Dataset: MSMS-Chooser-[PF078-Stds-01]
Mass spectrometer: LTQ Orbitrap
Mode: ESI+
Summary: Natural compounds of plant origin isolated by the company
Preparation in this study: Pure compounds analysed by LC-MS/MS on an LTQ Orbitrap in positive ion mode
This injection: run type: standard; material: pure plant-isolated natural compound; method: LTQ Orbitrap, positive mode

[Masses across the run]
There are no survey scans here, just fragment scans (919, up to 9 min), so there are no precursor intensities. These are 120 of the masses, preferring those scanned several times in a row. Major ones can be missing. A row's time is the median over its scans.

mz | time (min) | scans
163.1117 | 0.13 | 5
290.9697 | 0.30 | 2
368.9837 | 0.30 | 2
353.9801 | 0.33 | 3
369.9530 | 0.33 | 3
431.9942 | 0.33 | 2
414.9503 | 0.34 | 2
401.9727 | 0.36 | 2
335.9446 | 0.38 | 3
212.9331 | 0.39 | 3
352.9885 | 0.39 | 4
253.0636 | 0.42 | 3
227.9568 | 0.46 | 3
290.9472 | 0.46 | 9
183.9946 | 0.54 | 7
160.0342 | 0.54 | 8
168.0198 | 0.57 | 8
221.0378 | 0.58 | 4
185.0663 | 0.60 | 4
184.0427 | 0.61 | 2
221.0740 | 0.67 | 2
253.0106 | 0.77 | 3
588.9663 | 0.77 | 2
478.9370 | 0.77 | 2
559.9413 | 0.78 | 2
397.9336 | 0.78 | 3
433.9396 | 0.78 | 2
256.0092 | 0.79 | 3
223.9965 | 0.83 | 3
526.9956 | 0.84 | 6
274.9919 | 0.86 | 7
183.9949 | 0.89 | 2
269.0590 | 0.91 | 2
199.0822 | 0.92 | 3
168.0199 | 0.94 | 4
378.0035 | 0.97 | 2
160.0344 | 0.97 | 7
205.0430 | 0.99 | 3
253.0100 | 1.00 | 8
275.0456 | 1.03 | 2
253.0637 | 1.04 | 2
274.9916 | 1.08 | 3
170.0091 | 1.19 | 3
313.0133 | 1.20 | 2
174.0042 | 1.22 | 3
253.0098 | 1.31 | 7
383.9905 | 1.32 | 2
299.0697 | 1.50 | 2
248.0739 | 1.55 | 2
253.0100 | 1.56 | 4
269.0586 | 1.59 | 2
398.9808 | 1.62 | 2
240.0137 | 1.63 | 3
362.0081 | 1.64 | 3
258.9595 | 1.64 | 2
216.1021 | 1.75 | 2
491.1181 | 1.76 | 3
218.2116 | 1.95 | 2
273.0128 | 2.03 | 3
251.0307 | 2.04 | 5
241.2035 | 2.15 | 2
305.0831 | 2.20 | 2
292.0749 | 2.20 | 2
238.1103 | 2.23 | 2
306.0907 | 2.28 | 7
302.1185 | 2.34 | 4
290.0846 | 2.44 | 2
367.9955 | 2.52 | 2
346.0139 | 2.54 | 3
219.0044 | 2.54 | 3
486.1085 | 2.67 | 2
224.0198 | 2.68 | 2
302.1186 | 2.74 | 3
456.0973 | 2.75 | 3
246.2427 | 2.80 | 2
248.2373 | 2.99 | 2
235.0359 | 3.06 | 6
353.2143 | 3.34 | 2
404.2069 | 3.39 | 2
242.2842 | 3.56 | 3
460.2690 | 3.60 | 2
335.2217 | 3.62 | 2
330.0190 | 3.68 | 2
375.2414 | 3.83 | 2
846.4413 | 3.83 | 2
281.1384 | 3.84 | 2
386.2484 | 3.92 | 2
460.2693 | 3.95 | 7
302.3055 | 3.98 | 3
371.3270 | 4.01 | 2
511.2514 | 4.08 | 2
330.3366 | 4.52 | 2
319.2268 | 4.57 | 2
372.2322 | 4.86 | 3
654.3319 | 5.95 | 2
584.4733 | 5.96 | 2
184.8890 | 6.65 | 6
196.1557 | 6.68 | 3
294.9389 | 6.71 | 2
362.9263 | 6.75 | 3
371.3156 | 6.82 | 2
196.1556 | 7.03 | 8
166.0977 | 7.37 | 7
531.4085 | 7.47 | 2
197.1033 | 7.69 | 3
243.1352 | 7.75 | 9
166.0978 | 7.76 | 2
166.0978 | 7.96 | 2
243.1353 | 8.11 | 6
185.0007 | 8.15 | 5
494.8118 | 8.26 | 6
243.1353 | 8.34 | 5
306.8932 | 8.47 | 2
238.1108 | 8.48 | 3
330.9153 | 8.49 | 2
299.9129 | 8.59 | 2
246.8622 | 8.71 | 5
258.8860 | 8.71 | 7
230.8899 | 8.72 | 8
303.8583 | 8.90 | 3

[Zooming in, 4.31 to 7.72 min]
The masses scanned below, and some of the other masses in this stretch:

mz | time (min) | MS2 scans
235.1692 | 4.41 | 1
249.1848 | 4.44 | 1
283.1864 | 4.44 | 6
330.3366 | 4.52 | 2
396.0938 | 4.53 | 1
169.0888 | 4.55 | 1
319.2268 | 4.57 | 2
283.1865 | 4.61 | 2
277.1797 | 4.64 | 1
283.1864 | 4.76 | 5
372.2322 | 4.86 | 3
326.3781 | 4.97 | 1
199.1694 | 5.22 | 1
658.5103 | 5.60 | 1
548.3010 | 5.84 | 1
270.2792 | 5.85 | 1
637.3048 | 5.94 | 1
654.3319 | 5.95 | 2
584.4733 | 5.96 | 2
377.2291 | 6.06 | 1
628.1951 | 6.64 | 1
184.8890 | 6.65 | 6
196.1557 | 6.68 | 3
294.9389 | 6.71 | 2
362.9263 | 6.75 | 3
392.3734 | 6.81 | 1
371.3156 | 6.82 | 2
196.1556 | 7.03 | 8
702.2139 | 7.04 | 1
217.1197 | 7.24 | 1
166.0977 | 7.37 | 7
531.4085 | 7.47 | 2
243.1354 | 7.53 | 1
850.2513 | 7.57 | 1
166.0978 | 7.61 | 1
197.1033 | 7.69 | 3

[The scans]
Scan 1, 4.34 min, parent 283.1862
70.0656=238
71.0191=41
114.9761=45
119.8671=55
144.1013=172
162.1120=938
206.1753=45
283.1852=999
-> Likely Bis-tris propane, OCC(CO)(CO)NCCCNC(CO)(CO)CO (C11H26N2O6, [M+H]+). Likely class: Organonitrogen compounds.
Structure candidates for C11H26N2O6 [M+H]+, most likely first: Bis-tris propane, OCC(CO)(CO)NCCCNC(CO)(CO)CO (0.72); none of these (0.28)
Fragment ions: m/z 70.0656 C4H8N+; m/z 144.1013 C7H14NO2+; m/z 162.1120 C7H16NO3+ (C4H11NO3 lost); m/z 206.1753 C10H24NO3+ (CH3NO3 lost); m/z 283.1852 precursor

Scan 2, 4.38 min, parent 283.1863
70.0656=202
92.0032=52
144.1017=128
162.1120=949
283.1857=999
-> Likely Bis-tris propane, OCC(CO)(CO)NCCCNC(CO)(CO)CO (C11H26N2O6, [M+H]+). Likely class: Organonitrogen compounds.
Structure candidates for C11H26N2O6 [M+H]+, most likely first: Bis-tris propane, OCC(CO)(CO)NCCCNC(CO)(CO)CO (0.73); none of these (0.27)
Fragment ions: m/z 70.0656 C4H8N+; m/z 144.1017 C7H14NO2+; m/z 162.1120 C7H16NO3+ (C4H11NO3 lost); m/z 283.1857 precursor

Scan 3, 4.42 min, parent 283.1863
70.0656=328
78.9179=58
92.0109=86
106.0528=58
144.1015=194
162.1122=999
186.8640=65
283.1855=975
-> Likely Bis-tris propane, OCC(CO)(CO)NCCCNC(CO)(CO)CO (C11H26N2O6, [M+H]+). Likely class: Organonitrogen compounds.
Structure candidates for C11H26N2O6 [M+H]+, most likely first: Bis-tris propane, OCC(CO)(CO)NCCCNC(CO)(CO)CO (0.72); none of these (0.28)
Fragment ions: m/z 70.0656 C4H8N+; m/z 144.1015 C7H14NO2+; m/z 162.1122 C7H16NO3+ (C4H11NO3 lost); m/z 283.1855 precursor

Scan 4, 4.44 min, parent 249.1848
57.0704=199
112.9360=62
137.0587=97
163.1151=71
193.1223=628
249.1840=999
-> Likely 3',5'-Bis(tert-butyl)-4'-hydroxyacetophenone, CC(=O)c1cc(C(C)(C)C)c(O)c(C(C)(C)C)c1 (C16H24O2, [M+H]+).
Structure candidates for C16H24O2 [M+H]+, most likely first: 3',5'-Bis(tert-butyl)-4'-hydroxyacetophenone, CC(=O)c1cc(C(C)(C)C)c(O)c(C(C)(C)C)c1 (0.76); 1-(3,5-ditert-butyl-2-hydroxyphenyl)ethanone, CC(=O)c1cc(C(C)(C)C)cc(C(C)(C)C)c1O (0.03); 7-tert-butyl-2,2,8-trimethyl-3,4-dihydrochromen-6-ol, Cc1c2c(cc(O)c1C(C)(C)C)CCC(C)(C)O2 (0.03); none of these (0.18)
Fragment ions: m/z 57.0704 C4H9+ (C12H16O2 lost); m/z 137.0587 C8H9O2+ (C8H16 lost); m/z 193.1223 C12H17O2+ (C4H8 lost); m/z 249.1840 precursor

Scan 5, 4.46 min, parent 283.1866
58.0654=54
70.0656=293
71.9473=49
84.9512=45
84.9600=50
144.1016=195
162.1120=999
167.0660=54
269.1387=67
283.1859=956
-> Likely Bis-tris propane, OCC(CO)(CO)NCCCNC(CO)(CO)CO (C11H26N2O6, [M+H]+). Likely class: Organonitrogen compounds.
Structure candidates for C11H26N2O6 [M+H]+, most likely first: Bis-tris propane, OCC(CO)(CO)NCCCNC(CO)(CO)CO (0.72); none of these (0.28)
Fragment ions: m/z 58.0654 C3H8N+; m/z 70.0656 C4H8N+; m/z 144.1016 C7H14NO2+; m/z 162.1120 C7H16NO3+ (C4H11NO3 lost); m/z 167.0660 C4H11N2O5+ (C7H16O lost); m/z 283.1859 precursor

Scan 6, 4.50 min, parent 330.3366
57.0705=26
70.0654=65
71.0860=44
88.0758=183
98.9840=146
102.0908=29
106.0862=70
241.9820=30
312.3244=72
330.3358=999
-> Composition C20H44NO2+; not identified further.
Fragment ions: m/z 57.0705 C4H9+; m/z 71.0860 C5H11+; m/z 312.3244 C20H42NO+ (H2O lost); m/z 330.3358 precursor

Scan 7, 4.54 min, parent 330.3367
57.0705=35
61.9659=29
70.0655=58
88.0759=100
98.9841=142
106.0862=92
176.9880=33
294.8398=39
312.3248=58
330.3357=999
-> Composition C20H44NO2+; not identified further.
Fragment ions: m/z 57.0705 C4H9+; m/z 312.3248 C20H42NO+ (H2O lost); m/z 330.3357 precursor

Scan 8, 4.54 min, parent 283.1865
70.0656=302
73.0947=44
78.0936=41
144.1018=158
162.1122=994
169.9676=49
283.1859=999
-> Likely Bis-tris propane, OCC(CO)(CO)NCCCNC(CO)(CO)CO (C11H26N2O6, [M+H]+). Likely class: Organonitrogen compounds.
Structure candidates for C11H26N2O6 [M+H]+, most likely first: Bis-tris propane, OCC(CO)(CO)NCCCNC(CO)(CO)CO (0.73); none of these (0.27)
Fragment ions: m/z 70.0656 C4H8N+; m/z 144.1018 C7H14NO2+; m/z 162.1122 C7H16NO3+ (C4H11NO3 lost); m/z 283.1859 precursor

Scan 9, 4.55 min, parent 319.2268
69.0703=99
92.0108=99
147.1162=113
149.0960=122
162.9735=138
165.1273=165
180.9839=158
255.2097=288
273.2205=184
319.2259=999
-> C20H31O3+; most likely C20H30O3 as [M+H]+. No structure assigned.
Structure candidates for C20H30O3 [M+H]+, most likely first: Steviol, C=C1CC23CCC4C(C)(C(=O)O)CCCC4(C)C2CCC1(O)C3 (0.10); C=C1C(=O)C2(C)CCC3C(C)(C(=O)O)CCCC3(C)C2CC1C (0.04); 7alpha-Hydroxykaur-16-en-19-oic acid, C=C1CC23CC1CCC2C1(C)CCCC(C)(C(=O)O)C1CC3O (0.04); none of these (0.82)
Fragment ions: m/z 69.0703 C5H9+; m/z 147.1162 C11H15+ (C9H16O3 lost); m/z 149.0960 C10H13O+ (C10H18O2 lost); m/z 165.1273 C11H17O+ (C9H14O2 lost); m/z 255.2097 C19H27+ (CH2O2 + H2O lost); m/z 273.2205 C19H29O+ (CH2O2 lost); m/z 319.2259 precursor

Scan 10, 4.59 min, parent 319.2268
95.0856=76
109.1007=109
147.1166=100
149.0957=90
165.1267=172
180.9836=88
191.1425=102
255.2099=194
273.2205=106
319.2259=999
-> Composition C20H31O3+; not identified further. Likely class: Prenol lipids.
Fragment ions: m/z 95.0856 C7H11+; m/z 109.1007 C8H13+; m/z 147.1166 C11H15+ (C9H16O3 lost); m/z 149.0957 C10H13O+ (C10H18O2 lost); m/z 165.1267 C11H17O+ (C9H14O2 lost); m/z 191.1425 C13H19O+ (C7H12O2 lost); m/z 255.2099 C19H27+ (CH2O2 + H2O lost); m/z 273.2205 C19H29O+ (CH2O2 lost); m/z 319.2259 precursor

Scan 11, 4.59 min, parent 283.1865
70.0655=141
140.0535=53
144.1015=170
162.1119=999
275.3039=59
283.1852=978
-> Likely Bis-tris propane, OCC(CO)(CO)NCCCNC(CO)(CO)CO (C11H26N2O6, [M+H]+). Likely class: Organonitrogen compounds.
Structure candidates for C11H26N2O6 [M+H]+, most likely first: Bis-tris propane, OCC(CO)(CO)NCCCNC(CO)(CO)CO (0.73); none of these (0.27)
Fragment ions: m/z 70.0655 C4H8N+; m/z 144.1015 C7H14NO2+; m/z 162.1119 C7H16NO3+ (C4H11NO3 lost); m/z 283.1852 precursor

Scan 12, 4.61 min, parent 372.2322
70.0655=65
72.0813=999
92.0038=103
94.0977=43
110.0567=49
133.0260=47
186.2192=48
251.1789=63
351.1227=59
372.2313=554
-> Tentatively tamoxifen, CCC(=C(c1ccccc1)c1ccc(OCCN(C)C)cc1)c1ccccc1 (C26H29NO, [M+H]+). Likely class: Stilbenes.
Structure candidates for C26H29NO [M+H]+, most likely first: tamoxifen, CCC(=C(c1ccccc1)c1ccc(OCCN(C)C)cc1)c1ccccc1 (0.66); CCC(=C(c1ccccc1)c1ccccc1)c1cccc(OCCN(C)C)c1 (0.04); CCC(=C(c1ccccc1)c1ccccc1OCCN(C)C)c1ccccc1 (0.03); none of these (0.27)
Fragment ions: m/z 70.0655 C4H8N+; m/z 72.0813 C4H10N+; m/z 251.1789 C19H23+ (C7H7NO lost); m/z 372.2313 precursor

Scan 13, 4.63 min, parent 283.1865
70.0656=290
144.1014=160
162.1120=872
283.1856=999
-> Likely Bis-tris propane, OCC(CO)(CO)NCCCNC(CO)(CO)CO (C11H26N2O6, [M+H]+). Likely class: Organonitrogen compounds.
Structure candidates for C11H26N2O6 [M+H]+, most likely first: Bis-tris propane, OCC(CO)(CO)NCCCNC(CO)(CO)CO (0.73); none of these (0.27)
Fragment ions: m/z 70.0656 C4H8N+; m/z 144.1014 C7H14NO2+; m/z 162.1120 C7H16NO3+ (C4H11NO3 lost); m/z 283.1856 precursor

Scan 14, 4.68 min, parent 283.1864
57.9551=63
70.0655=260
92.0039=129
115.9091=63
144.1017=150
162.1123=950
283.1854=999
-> Likely Bis-tris propane, OCC(CO)(CO)NCCCNC(CO)(CO)CO (C11H26N2O6, [M+H]+). Likely class: Organonitrogen compounds.
Structure candidates for C11H26N2O6 [M+H]+, most likely first: Bis-tris propane, OCC(CO)(CO)NCCCNC(CO)(CO)CO (0.72); none of these (0.28)
Fragment ions: m/z 70.0655 C4H8N+; m/z 144.1017 C7H14NO2+; m/z 162.1123 C7H16NO3+ (C4H11NO3 lost); m/z 283.1854 precursor

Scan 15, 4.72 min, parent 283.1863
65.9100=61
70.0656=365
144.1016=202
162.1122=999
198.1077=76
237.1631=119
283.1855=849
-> Likely Bis-tris propane, OCC(CO)(CO)NCCCNC(CO)(CO)CO (C11H26N2O6, [M+H]+). Likely class: Organonitrogen compounds.
Structure candidates for C11H26N2O6 [M+H]+, most likely first: Bis-tris propane, OCC(CO)(CO)NCCCNC(CO)(CO)CO (0.72); none of these (0.28)
Fragment ions: m/z 70.0656 C4H8N+; m/z 144.1016 C7H14NO2+; m/z 162.1122 C7H16NO3+ (C4H11NO3 lost); m/z 283.1855 precursor

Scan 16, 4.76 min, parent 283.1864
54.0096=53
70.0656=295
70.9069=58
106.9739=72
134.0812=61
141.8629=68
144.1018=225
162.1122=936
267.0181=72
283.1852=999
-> Likely Bis-tris propane, OCC(CO)(CO)NCCCNC(CO)(CO)CO (C11H26N2O6, [M+H]+). Likely class: Organonitrogen compounds.
Structure candidates for C11H26N2O6 [M+H]+, most likely first: Bis-tris propane, OCC(CO)(CO)NCCCNC(CO)(CO)CO (0.71); none of these (0.29)
Fragment ions: m/z 70.0656 C4H8N+; m/z 134.0812 C5H12NO3+ (C6H15NO3 lost); m/z 144.1018 C7H14NO2+; m/z 162.1122 C7H16NO3+ (C4H11NO3 lost); m/z 283.1852 precursor

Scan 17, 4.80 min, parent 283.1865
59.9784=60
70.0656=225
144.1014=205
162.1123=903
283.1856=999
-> Likely Bis-tris propane, OCC(CO)(CO)NCCCNC(CO)(CO)CO (C11H26N2O6, [M+H]+). Likely class: Organonitrogen compounds.
Structure candidates for C11H26N2O6 [M+H]+, most likely first: Bis-tris propane, OCC(CO)(CO)NCCCNC(CO)(CO)CO (0.73); none of these (0.27)
Fragment ions: m/z 70.0656 C4H8N+; m/z 144.1014 C7H14NO2+; m/z 162.1123 C7H16NO3+ (C4H11NO3 lost); m/z 283.1856 precursor

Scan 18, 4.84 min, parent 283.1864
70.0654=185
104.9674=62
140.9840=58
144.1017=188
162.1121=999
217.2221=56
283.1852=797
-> Likely Bis-tris propane, OCC(CO)(CO)NCCCNC(CO)(CO)CO (C11H26N2O6, [M+H]+). Likely class: Organonitrogen compounds.
Structure candidates for C11H26N2O6 [M+H]+, most likely first: Bis-tris propane, OCC(CO)(CO)NCCCNC(CO)(CO)CO (0.72); none of these (0.28)
Fragment ions: m/z 70.0654 C4H8N+; m/z 144.1017 C7H14NO2+; m/z 162.1121 C7H16NO3+ (C4H11NO3 lost); m/z 283.1852 precursor

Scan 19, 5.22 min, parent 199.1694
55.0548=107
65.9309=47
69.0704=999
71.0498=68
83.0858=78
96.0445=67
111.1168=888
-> Composition C12H23O2+; not identified further.
Structure candidates for C12H24O3 [M+H-H2O]+, most likely first: CC(C)C(=O)OCC(C)(C)C(O)C(C)C (0.16); none of these (0.84)
Fragment ions: m/z 55.0548 C4H7+ (C8H16O2 lost); m/z 69.0704 C5H9+ (C7H14O2 lost); m/z 71.0498 C4H7O+ (C8H16O lost); m/z 83.0858 C6H11+ (C6H12O2 lost); m/z 111.1168 C8H15+ (C4H8O2 lost)

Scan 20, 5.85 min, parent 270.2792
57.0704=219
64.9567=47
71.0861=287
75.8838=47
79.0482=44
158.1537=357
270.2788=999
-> C17H36NO+; most likely C17H35NO as [M+H]+. No structure assigned.
Structure candidates for C17H35NO [M+H]+, most likely first: N,N-bis(2-ethylhexyl)formamide, CCCCC(CC)CN(C=O)CC(CC)CCCC (0.28); N,N-dioctylformamide, CCCCCCCCN(C=O)CCCCCCCC (0.06); N-octylnonanamide, CCCCCCCCNC(=O)CCCCCCCC (0.04); none of these (0.62)
Fragment ions: m/z 57.0704 C4H9+; m/z 71.0861 C5H11+ (C12H25NO lost); m/z 158.1537 C9H20NO+ (C8H16 lost); m/z 270.2788 precursor

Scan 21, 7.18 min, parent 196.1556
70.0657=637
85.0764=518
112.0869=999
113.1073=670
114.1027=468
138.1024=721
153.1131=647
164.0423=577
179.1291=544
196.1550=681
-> Composition C9H18N5+; not identified further.
Fragment ions: m/z 70.0657 C4H8N+ (C5H10N4 lost); m/z 85.0764 C4H9N2+ (C5H9N3 lost); m/z 112.0869 C5H10N3+ (C4H8N2 lost); m/z 113.1073 C6H13N2+ (C3H5N3 lost); m/z 114.1027 C5H12N3+ (C4H6N2 lost); m/z 138.1024 C7H12N3+ (C2H6N2 lost); m/z 153.1131 C7H13N4+ (C2H5N lost); m/z 179.1291 C9H15N4+ (NH3 lost); m/z 196.1550 precursor

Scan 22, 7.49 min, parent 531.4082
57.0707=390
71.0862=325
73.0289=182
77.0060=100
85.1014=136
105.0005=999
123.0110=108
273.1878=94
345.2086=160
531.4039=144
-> Level 3: C30H58O5S | [M+H]+ | CCCCCCCCCCCCOC(=O)CCSCCC(=O)OCCCCCCC(O)CCCCC or isomer Branching and double-bond position are not determined by this spectrum. (Organic acids and derivatives > Carboxylic acids and derivatives).
Fragment ions: m/z 71.0862 C5H11+; m/z 73.0289 C3H5O2+; m/z 77.0060 C2H5OS+; m/z 85.1014 C6H13+; m/z 105.0005 C3H5O2S+; m/z 123.0110 C3H7O3S+; m/z 273.1878 C15H29O2S+; m/z 345.2086 C18H33O4S+ (C12H26O lost); m/z 531.4039 precursor

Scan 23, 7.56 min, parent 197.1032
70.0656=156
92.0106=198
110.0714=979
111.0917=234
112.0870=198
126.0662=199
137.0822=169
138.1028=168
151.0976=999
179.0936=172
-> Composition C8H13N4O2+; not identified further.
Fragment ions: m/z 70.0656 C4H8N+ (C4H5N3O2 lost); m/z 110.0714 C5H8N3+ (C3H5NO2 lost); m/z 111.0917 C6H11N2+ (C2H2N2O2 lost); m/z 112.0870 C5H10N3+ (C3H3NO2 lost); m/z 126.0662 C5H8N3O+ (C3H5NO lost); m/z 137.0822 C6H9N4+ (C2H4O2 lost); m/z 138.1028 C7H12N3+ (CHNO2 lost); m/z 151.0976 C7H11N4+ (CH2O2 lost); m/z 179.0936 C8H11N4O+ (H2O lost)

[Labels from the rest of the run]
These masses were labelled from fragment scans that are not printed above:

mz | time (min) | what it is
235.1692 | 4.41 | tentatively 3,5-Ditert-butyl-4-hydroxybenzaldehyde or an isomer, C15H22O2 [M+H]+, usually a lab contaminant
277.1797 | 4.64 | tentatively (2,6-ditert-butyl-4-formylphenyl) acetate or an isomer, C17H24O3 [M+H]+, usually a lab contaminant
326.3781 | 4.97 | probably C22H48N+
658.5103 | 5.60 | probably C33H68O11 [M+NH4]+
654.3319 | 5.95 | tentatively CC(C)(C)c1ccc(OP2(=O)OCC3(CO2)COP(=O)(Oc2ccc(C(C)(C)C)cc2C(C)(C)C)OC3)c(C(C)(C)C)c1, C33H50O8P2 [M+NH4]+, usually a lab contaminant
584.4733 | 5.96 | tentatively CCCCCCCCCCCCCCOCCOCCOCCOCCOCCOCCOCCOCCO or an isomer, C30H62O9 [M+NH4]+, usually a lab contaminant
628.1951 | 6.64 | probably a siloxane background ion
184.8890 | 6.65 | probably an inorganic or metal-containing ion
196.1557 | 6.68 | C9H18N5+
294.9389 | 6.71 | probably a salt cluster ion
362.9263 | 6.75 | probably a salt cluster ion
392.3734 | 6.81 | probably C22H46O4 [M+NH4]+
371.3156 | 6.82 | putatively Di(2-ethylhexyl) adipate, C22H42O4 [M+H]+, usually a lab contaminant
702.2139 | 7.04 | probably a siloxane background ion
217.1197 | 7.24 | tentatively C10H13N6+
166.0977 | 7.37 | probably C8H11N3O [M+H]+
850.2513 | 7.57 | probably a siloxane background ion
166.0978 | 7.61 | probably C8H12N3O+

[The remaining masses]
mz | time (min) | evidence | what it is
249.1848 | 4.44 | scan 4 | likely 3',5'-Bis(tert-butyl)-4'-hydroxyacetophenone, C16H24O2 [M+H]+, usually a lab contaminant
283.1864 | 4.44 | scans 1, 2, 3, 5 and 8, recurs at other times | likely Bis-tris propane, C11H26N2O6 [M+H]+, usually a lab contaminant (perhaps background, or a peak's tail)
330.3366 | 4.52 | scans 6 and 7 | C20H44NO2+
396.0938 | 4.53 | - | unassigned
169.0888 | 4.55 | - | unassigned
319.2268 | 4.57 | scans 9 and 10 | probably C20H30O3 [M+H]+
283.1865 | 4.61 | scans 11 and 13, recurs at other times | likely Bis-tris propane, C11H26N2O6 [M+H]+, usually a lab contaminant (perhaps background, or a peak's tail)
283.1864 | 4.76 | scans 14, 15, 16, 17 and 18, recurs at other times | likely Bis-tris propane, C11H26N2O6 [M+H]+, usually a lab contaminant (perhaps background, or a peak's tail)
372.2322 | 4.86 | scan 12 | tentatively tamoxifen, C26H29NO [M+H]+
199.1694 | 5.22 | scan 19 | C12H23O2+
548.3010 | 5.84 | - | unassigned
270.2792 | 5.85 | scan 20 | probably C17H35NO [M+H]+
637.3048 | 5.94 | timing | probably [M+H]+ of the molecule that gives 654.3319 (C33H50O8P2), usually a lab contaminant
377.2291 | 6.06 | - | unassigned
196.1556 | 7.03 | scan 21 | C9H18N5+
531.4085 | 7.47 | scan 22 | tentatively CCCCCCCCCCCCOC(=O)CCSCCC(=O)OCCCCCCC(O)CCCCC or an isomer, C30H58O5S [M+H]+, usually a lab contaminant
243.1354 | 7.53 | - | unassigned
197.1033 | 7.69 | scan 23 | C8H13N4O2+

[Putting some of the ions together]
- At 5.95 min, 2 masses probably come from one molecule, tentatively CC(C)(C)c1ccc(OP2(=O)OCC3(CO2)COP(=O)(Oc2ccc(C(C)(C)C)cc2C(C)(C)C)OC3)c(C(C)(C)C)c1 (C33H50O8P2), usually a lab contaminant: 654.3319 [M+NH4]+ and 637.3048 [M+H]+.